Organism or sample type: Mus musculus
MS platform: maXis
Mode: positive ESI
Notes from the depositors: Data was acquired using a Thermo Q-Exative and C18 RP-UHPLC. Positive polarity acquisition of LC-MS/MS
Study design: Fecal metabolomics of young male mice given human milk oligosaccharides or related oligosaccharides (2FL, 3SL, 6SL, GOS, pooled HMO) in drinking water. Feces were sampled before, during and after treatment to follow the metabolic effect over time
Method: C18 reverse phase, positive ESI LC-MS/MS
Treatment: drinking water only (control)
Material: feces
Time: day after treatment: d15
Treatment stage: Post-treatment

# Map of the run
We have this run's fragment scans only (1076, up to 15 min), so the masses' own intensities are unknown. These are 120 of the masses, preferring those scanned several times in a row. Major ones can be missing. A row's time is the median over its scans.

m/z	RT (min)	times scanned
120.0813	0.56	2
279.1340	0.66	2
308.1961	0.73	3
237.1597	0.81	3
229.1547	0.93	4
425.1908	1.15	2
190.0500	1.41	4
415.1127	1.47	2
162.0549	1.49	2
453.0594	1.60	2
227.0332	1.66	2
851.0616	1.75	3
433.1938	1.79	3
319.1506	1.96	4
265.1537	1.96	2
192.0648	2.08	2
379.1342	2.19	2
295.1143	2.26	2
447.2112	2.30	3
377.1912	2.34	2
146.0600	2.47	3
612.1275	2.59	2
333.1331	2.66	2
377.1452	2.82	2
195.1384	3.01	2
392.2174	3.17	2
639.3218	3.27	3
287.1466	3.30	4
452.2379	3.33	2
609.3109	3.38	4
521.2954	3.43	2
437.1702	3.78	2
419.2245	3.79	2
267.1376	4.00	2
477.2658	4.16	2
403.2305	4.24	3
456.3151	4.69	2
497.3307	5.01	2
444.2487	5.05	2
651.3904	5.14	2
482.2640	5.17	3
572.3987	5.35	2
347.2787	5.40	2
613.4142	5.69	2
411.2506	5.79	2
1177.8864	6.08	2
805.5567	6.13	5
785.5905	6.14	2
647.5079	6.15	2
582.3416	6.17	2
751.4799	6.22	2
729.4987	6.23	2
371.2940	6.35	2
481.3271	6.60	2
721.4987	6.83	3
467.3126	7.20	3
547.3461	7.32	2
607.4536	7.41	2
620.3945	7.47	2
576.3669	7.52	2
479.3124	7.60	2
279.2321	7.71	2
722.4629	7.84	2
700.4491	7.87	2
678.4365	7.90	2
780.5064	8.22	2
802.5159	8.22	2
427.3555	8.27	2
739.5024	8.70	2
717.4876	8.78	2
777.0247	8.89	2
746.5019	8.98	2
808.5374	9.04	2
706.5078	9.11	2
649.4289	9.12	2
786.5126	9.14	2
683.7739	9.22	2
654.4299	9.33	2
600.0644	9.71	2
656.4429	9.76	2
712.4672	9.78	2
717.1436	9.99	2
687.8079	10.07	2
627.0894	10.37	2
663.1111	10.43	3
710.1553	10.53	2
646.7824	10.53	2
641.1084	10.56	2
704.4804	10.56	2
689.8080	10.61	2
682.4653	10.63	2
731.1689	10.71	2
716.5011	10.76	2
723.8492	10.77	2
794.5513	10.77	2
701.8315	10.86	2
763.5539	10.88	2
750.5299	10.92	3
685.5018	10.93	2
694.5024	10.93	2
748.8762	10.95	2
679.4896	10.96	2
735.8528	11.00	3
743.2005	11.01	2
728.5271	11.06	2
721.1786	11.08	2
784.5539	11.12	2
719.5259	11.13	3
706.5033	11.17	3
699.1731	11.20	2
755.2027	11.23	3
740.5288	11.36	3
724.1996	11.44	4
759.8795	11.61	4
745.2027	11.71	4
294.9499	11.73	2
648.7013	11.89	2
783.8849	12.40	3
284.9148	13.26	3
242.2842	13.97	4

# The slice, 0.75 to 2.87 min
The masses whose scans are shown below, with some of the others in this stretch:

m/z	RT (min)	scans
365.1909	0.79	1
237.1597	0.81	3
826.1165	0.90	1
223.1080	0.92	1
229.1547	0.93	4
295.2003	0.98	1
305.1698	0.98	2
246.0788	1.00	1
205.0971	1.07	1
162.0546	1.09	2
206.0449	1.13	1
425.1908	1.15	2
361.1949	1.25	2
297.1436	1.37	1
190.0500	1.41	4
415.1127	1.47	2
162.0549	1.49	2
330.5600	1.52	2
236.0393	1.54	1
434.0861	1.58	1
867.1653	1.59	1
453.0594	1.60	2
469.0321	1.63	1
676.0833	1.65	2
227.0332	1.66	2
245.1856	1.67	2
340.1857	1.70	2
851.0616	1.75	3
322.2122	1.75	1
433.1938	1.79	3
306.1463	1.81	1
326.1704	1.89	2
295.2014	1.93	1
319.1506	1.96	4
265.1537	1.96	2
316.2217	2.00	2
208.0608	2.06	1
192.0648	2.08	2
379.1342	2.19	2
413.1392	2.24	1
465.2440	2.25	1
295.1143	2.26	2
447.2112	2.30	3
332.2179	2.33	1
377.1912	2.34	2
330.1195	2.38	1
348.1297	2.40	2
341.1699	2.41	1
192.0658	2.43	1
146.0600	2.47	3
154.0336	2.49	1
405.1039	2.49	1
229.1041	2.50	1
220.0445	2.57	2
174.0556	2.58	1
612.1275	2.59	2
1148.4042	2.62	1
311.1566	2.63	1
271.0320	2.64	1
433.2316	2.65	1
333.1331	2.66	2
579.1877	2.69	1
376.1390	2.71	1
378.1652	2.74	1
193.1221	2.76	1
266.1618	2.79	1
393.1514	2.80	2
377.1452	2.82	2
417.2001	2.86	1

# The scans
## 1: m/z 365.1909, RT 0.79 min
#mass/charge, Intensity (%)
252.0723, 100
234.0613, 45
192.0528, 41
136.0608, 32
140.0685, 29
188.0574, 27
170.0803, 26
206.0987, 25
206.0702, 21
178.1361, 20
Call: No formula scored well. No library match.

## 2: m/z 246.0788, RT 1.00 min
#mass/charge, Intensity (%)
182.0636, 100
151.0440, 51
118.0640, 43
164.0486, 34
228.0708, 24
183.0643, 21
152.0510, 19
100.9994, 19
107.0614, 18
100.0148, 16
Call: Neutral losses: CH2O2 + H2O to 182.0636. Formula candidates: C10H16NO4S+, score 0.33. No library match.

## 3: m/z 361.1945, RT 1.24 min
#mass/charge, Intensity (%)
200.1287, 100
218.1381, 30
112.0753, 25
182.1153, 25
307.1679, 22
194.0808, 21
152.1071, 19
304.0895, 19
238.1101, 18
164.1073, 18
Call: Ion formula probably C16H29N2O7+. A better scan would help confirm this.

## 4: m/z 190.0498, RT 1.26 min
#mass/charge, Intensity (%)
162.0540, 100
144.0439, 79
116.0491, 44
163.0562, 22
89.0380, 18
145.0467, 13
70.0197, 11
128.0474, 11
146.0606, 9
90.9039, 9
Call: Neutral losses: CO to 162.0540, CH2O2 to 144.0439, C2H2O3 to 116.0491. Fragment formulas: 162.0540 C9H8NO2+, 144.0439 C9H6NO+, 116.0491 C8H6N+. C10H8NO3+; most likely C10H7NO3 as [M+H]+. No structure assigned. (p = 0.81)

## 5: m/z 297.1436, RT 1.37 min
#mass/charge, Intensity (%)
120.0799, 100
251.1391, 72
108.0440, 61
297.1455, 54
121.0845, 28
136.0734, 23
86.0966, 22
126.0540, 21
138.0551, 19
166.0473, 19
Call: Neutral losses: CH2O2 to 251.1391. Assigned ions: 251.1391 C13H19N2O3+, 120.0799 C8H10N+, 108.0440 C6H6NO+, 86.0966 C5H12N+. Ion formula probably C14H21N2O5+. (p = 0.55)

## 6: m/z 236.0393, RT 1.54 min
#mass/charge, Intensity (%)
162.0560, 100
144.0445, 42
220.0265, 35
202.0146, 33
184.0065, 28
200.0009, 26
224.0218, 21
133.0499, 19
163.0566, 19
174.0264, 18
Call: No formula scored well. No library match.

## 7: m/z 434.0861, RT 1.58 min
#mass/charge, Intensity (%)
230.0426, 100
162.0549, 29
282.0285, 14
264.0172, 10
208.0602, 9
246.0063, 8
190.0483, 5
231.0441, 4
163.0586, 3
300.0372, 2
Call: Formula candidates: C15H20N3O10S+, score 0.40. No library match.

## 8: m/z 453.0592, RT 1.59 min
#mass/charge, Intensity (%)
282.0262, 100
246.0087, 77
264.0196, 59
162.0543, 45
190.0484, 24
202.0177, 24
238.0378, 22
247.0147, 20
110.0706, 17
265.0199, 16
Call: By mass alone: 110.0706 C5H8N3+. Often a marker: 110.0706 (histidine immonium); isomers are possible. No formula scored well. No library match.

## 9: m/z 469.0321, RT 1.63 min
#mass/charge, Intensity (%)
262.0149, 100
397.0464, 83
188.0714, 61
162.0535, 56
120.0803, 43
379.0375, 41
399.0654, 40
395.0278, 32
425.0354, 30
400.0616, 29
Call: By mass alone: 120.0803 C8H10N+. Often a marker: 120.0803 (phenylalanine immonium); isomers are possible. No formula scored well. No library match.

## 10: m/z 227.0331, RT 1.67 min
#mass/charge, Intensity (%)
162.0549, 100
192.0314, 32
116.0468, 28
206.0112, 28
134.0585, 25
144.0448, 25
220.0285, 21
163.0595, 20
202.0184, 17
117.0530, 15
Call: No formula scored well. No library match.

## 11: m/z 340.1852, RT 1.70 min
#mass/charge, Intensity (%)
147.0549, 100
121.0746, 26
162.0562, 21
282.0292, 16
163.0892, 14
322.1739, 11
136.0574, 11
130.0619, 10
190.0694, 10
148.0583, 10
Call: Neutral losses: H2O to 322.1739. No formula scored well. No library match.

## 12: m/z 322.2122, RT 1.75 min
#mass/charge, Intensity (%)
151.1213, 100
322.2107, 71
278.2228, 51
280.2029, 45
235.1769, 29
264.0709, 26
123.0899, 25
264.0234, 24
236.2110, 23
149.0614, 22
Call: Neutral losses: C2H2O to 280.2029, CO2 to 278.2228, C3H2O3 to 236.2110. Ion formula probably C17H28N3O3+. A better scan would help confirm this. Some main peaks are unassigned, so the spectrum may be mixed.

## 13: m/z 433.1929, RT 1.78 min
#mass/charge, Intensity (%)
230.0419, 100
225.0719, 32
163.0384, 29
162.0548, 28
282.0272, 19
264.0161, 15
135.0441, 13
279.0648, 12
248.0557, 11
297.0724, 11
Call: Ion formula probably C22H29N2O7+. A better scan would help confirm this. (p = 0.66)

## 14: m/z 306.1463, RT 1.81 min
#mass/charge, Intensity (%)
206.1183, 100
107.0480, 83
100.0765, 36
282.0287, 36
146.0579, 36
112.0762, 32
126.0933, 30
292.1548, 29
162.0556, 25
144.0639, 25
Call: By mass alone: 112.0762 C6H10NO+, 100.0765 C5H10NO+. Formula candidates: C13H25NO5P+, score 0.24; C20H20NO2+, score 0.11. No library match.

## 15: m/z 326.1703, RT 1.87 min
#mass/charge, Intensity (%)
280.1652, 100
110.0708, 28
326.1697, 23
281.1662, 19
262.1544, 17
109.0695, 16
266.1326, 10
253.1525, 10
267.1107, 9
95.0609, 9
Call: Neutral losses: CH2O2 to 280.1652, CH2O2 + H2O to 262.1544. Fragment formulas: 280.1652 C14H22N3O3+, 262.1544 C14H20N3O2+, 110.0708 C5H8N3+. Ion formula probably C15H24N3O5+. (p = 0.57)

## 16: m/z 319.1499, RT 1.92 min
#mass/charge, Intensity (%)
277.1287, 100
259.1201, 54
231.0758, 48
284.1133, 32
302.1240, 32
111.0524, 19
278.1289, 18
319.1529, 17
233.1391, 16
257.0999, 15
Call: Neutral losses: NH3 to 302.1240, H2O + NH3 to 284.1133. Ion formula probably C14H19N6O3+. A better scan would help confirm this. (p = 0.73)

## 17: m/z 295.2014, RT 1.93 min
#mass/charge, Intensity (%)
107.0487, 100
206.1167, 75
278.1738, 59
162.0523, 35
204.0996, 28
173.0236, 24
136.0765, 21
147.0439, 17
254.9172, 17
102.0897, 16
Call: Fragments: 206.1167 C12H16NO2+, 107.0487 C7H7O+. C16H27N2O3+; most likely C16H26N2O3 as [M+H]+. No structure assigned. Some main peaks are unassigned, so the spectrum may be mixed.

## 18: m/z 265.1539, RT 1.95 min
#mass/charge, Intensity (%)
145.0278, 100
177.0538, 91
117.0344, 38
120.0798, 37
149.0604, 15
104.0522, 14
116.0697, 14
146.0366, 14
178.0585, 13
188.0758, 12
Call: Fragment formulas: 177.0538 C10H9O3+, 145.0278 C9H5O2+, 120.0798 C8H10N+, 117.0344 C8H5O+. Likely Feruloylputrescine, COc1cc(C=CC(=O)NCCCCN)ccc1O (C14H20N2O3, [M+H]+). (p = 0.79).
Possible structures for C14H20N2O3 [M+H]+ (probability):
Feruloylputrescine, COc1cc(C=CC(=O)NCCCCN)ccc1O: 79%
none of these: 21%

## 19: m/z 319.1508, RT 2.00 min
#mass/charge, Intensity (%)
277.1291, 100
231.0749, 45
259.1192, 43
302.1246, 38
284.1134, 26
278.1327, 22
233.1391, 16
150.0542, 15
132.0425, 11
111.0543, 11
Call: Neutral losses: NH3 to 302.1246, H2O + NH3 to 284.1134. Ion formula probably C14H19N6O3+. A better scan would help confirm this. (p = 0.75)

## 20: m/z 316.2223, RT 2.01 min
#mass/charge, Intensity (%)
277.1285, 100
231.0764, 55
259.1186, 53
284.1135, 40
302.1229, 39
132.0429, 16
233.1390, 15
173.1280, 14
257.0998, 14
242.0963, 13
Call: Ion formula probably C15H30N3O4+. The call may need more than this one scan. Some main peaks are unassigned, so the spectrum may be mixed.

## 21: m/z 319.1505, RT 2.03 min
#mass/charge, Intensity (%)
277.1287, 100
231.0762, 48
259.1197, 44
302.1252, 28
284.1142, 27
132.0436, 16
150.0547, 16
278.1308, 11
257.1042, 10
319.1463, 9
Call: Neutral losses: NH3 to 302.1252, H2O + NH3 to 284.1142. C14H19N6O3+; most likely C14H18N6O3 as [M+H]+. No structure assigned. A better scan would help confirm this. (p = 0.72)

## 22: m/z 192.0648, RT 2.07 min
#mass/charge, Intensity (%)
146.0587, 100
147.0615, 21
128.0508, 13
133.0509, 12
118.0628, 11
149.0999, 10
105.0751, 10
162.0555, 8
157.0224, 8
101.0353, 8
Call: Neutral losses: CH2O2 to 146.0587. Composition C10H10NO3+; not identified further. A better scan would help confirm this.

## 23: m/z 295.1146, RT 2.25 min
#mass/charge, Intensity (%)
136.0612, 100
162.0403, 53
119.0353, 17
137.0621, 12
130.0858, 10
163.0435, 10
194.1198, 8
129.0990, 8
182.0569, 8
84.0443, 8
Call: Assigned ions: 162.0403 C6H4N5O+, 130.0858 C6H12NO2+, 119.0353 C5H3N4+. C11H15N6O4+; most likely C11H14N6O4 as [M+H]+. No structure assigned. (p = 0.80).
Possible structures for C11H14N6O4 [M+H]+ (probability):
NC(=O)Nc1ncnc2c1ncn2C1OC(CO)CC1O (in silico): 7%
CNC(=O)C1OC(n2cnc3c(N)ncnc32)C(O)C1O: 4%
CON=CC1OC(n2cnc3c(N)ncnc32)C(O)C1O: 3%
none of these: 86%

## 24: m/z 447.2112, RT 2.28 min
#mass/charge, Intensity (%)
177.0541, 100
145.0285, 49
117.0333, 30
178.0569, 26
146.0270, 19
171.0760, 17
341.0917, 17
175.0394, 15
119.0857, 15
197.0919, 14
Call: By mass alone: 171.0760 C7H11N2O3+, 119.0857 C9H11+. No formula scored well. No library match.

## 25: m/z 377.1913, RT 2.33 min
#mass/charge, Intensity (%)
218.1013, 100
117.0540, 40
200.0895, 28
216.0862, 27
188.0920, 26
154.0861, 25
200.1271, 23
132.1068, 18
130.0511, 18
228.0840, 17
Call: By mass alone: 117.0540 C5H9O3+. No formula scored well. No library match.

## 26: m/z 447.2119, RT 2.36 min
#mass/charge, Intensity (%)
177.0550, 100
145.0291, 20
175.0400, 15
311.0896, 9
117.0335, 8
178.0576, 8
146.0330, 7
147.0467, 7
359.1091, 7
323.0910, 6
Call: No formula scored well. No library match.

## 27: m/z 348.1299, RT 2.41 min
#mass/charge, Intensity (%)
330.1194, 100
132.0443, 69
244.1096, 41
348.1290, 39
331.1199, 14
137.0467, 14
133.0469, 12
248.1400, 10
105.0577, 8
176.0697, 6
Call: Neutral losses: H2O to 330.1194. No formula scored well. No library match.

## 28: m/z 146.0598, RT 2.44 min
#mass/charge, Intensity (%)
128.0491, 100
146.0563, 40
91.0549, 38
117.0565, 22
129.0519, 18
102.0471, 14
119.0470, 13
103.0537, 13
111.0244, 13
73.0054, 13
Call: Neutral losses: H2O to 128.0491, HNCO to 103.0537. Composition C9H8NO+; not identified further. A better scan would help confirm this. (p = 0.98)

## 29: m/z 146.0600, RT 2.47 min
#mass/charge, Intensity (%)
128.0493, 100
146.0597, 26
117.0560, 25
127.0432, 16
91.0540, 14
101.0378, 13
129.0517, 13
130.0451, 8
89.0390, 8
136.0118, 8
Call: Neutral losses: H2O to 128.0493, CH3NO to 101.0378. Composition C9H8NO+; not identified further. A better scan would help confirm this. (p = 0.98)

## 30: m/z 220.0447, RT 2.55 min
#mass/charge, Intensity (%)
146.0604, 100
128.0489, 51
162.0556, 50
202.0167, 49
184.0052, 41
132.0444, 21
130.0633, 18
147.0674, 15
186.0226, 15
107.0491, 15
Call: No formula scored well. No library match.

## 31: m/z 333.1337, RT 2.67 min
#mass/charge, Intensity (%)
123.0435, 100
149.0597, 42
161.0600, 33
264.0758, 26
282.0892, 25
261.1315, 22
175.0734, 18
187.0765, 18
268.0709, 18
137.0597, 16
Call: Neutral losses: C6H10O4 to 187.0765. No formula scored well. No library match.

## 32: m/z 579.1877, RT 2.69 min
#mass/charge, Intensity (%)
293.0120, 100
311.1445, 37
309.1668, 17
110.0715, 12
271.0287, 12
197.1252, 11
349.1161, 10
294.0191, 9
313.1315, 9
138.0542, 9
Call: No formula scored well. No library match.

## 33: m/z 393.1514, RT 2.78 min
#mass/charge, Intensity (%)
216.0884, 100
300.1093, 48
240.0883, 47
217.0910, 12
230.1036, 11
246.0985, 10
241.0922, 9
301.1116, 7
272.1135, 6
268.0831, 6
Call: Fragment formulas: 300.1093 C14H14N5O3+, 240.0883 C12H10N5O+, 216.0884 C10H10N5O+. [M+H]+ of C16H20N6O6; best candidate, uncertain: COC(=O)NC(C(=O)OC)C(O)Cc1c(C)nc2n(C)c3nc[nH]c3c(=O)n12. (p = 0.66).
Possible structures for C16H20N6O6 [M+H]+ (probability):
COC(=O)NC(C(=O)OC)C(O)Cc1c(C)nc2n(C)c3nc[nH]c3c(=O)n12: 66%
COC(=O)NC(CC(O)c1c(C)nc2n(C)c3nc[nH]c3c(=O)n12)C(=O)OC (in silico): 3%
none of these: 31%

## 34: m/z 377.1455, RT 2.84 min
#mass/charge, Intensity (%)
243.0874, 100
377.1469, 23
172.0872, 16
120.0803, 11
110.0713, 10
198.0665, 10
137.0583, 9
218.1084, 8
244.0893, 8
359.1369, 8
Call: Fragment formulas: 172.0872 C10H10N3+, 120.0803 C8H10N+, 110.0713 C5H8N3+. [M+H]+ of C17H20N4O6; best candidate, uncertain: Riboflavin, Cc1cc2nc3c(=O)[nH]c(=O)nc-3n(CC(O)C(O)C(O)CO)c2cc1C. (p = 0.65). Class: Pteridines and derivatives.
Possible structures for C17H20N4O6 [M+H]+ (probability):
Riboflavin, Cc1cc2nc3c(=O)[nH]c(=O)nc-3n(CC(O)C(O)C(O)CO)c2cc1C: 65%
Cc1cc2nc(-c3nnco3)c(=O)n(CC(O)C(O)C(O)CO)c2cc1C: 9%
Cc1cc2nc3[nH]c(=O)n(CC(O)C(O)C(O)CO)c(=O)c3nc2cc1C: 7%
Cc1cccc2c1nc1c(=O)n(C)c(=O)nc-1n2CC(O)C(O)C(O)CO: 6%
none of these: 13%

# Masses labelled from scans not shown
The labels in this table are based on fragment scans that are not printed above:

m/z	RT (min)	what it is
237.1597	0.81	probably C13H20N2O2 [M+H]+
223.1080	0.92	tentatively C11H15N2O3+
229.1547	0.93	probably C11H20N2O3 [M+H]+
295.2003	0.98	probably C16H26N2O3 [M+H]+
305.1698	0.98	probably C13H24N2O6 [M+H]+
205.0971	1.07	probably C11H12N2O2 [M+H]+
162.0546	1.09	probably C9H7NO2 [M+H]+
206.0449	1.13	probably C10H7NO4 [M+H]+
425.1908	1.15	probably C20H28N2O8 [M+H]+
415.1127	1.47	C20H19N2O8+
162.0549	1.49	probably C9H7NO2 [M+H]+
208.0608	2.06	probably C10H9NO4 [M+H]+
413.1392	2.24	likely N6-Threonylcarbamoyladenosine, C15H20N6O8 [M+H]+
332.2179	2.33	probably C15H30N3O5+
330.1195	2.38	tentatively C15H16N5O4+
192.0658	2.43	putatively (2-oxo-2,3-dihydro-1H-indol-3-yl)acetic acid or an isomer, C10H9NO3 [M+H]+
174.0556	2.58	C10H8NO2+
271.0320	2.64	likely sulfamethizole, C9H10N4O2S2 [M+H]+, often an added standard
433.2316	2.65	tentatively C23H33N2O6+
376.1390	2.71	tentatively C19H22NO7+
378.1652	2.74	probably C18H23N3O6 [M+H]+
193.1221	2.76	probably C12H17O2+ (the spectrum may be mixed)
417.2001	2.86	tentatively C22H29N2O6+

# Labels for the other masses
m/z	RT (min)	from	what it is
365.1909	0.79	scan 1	no label
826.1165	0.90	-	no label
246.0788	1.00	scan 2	no label
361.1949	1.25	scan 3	tentatively C16H29N2O7+
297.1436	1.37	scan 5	tentatively C14H21N2O5+
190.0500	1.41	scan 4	probably C10H7NO3 [M+H]+
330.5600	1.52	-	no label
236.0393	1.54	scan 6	no label
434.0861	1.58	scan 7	no label
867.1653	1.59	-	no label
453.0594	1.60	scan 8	no label
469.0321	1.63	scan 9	no label
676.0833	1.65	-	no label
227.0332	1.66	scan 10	no label
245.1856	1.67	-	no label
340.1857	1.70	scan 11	no label
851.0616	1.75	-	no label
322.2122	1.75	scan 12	tentatively C17H28N3O3+ (the spectrum may be mixed)
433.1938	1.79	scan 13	tentatively C22H29N2O7+
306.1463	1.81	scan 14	no label
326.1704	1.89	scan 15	tentatively C15H24N3O5+
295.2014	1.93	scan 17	probably C16H26N2O3 [M+H]+ (the spectrum may be mixed)
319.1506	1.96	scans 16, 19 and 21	probably C14H18N6O3 [M+H]+
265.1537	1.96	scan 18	likely Feruloylputrescine, C14H20N2O3 [M+H]+
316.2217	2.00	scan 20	tentatively C15H30N3O4+ (the spectrum may be mixed)
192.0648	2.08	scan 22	probably C10H10NO3+
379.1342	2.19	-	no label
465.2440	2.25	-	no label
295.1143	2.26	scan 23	probably C11H14N6O4 [M+H]+
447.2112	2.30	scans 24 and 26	no label
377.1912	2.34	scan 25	no label
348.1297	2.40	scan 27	no label
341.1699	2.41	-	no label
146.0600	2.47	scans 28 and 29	probably C9H8NO+
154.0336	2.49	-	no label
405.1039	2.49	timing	probably [2M+Na]+ of the molecule that gives 192.0658 (putatively (2-oxo-2,3-dihydro-1H-indol-3-yl)acetic acid or an isomer)
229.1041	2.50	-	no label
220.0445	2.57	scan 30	no label
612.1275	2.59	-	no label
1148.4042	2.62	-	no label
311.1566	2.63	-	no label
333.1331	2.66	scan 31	no label
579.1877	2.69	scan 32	no label
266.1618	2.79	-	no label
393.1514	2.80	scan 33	tentatively COC(=O)NC(C(=O)OC)C(O)Cc1c(C)nc2n(C)c3nc[nH]c3c(=O)n12, C16H20N6O6 [M+H]+
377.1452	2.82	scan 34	tentatively Riboflavin, C17H20N4O6 [M+H]+

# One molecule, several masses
- At 2.43 min, 2 masses probably come from one molecule, putatively (2-oxo-2,3-dihydro-1H-indol-3-yl)acetic acid or an isomer (C10H9NO3): 192.0658 [M+H]+ and 405.1039 [2M+Na]+.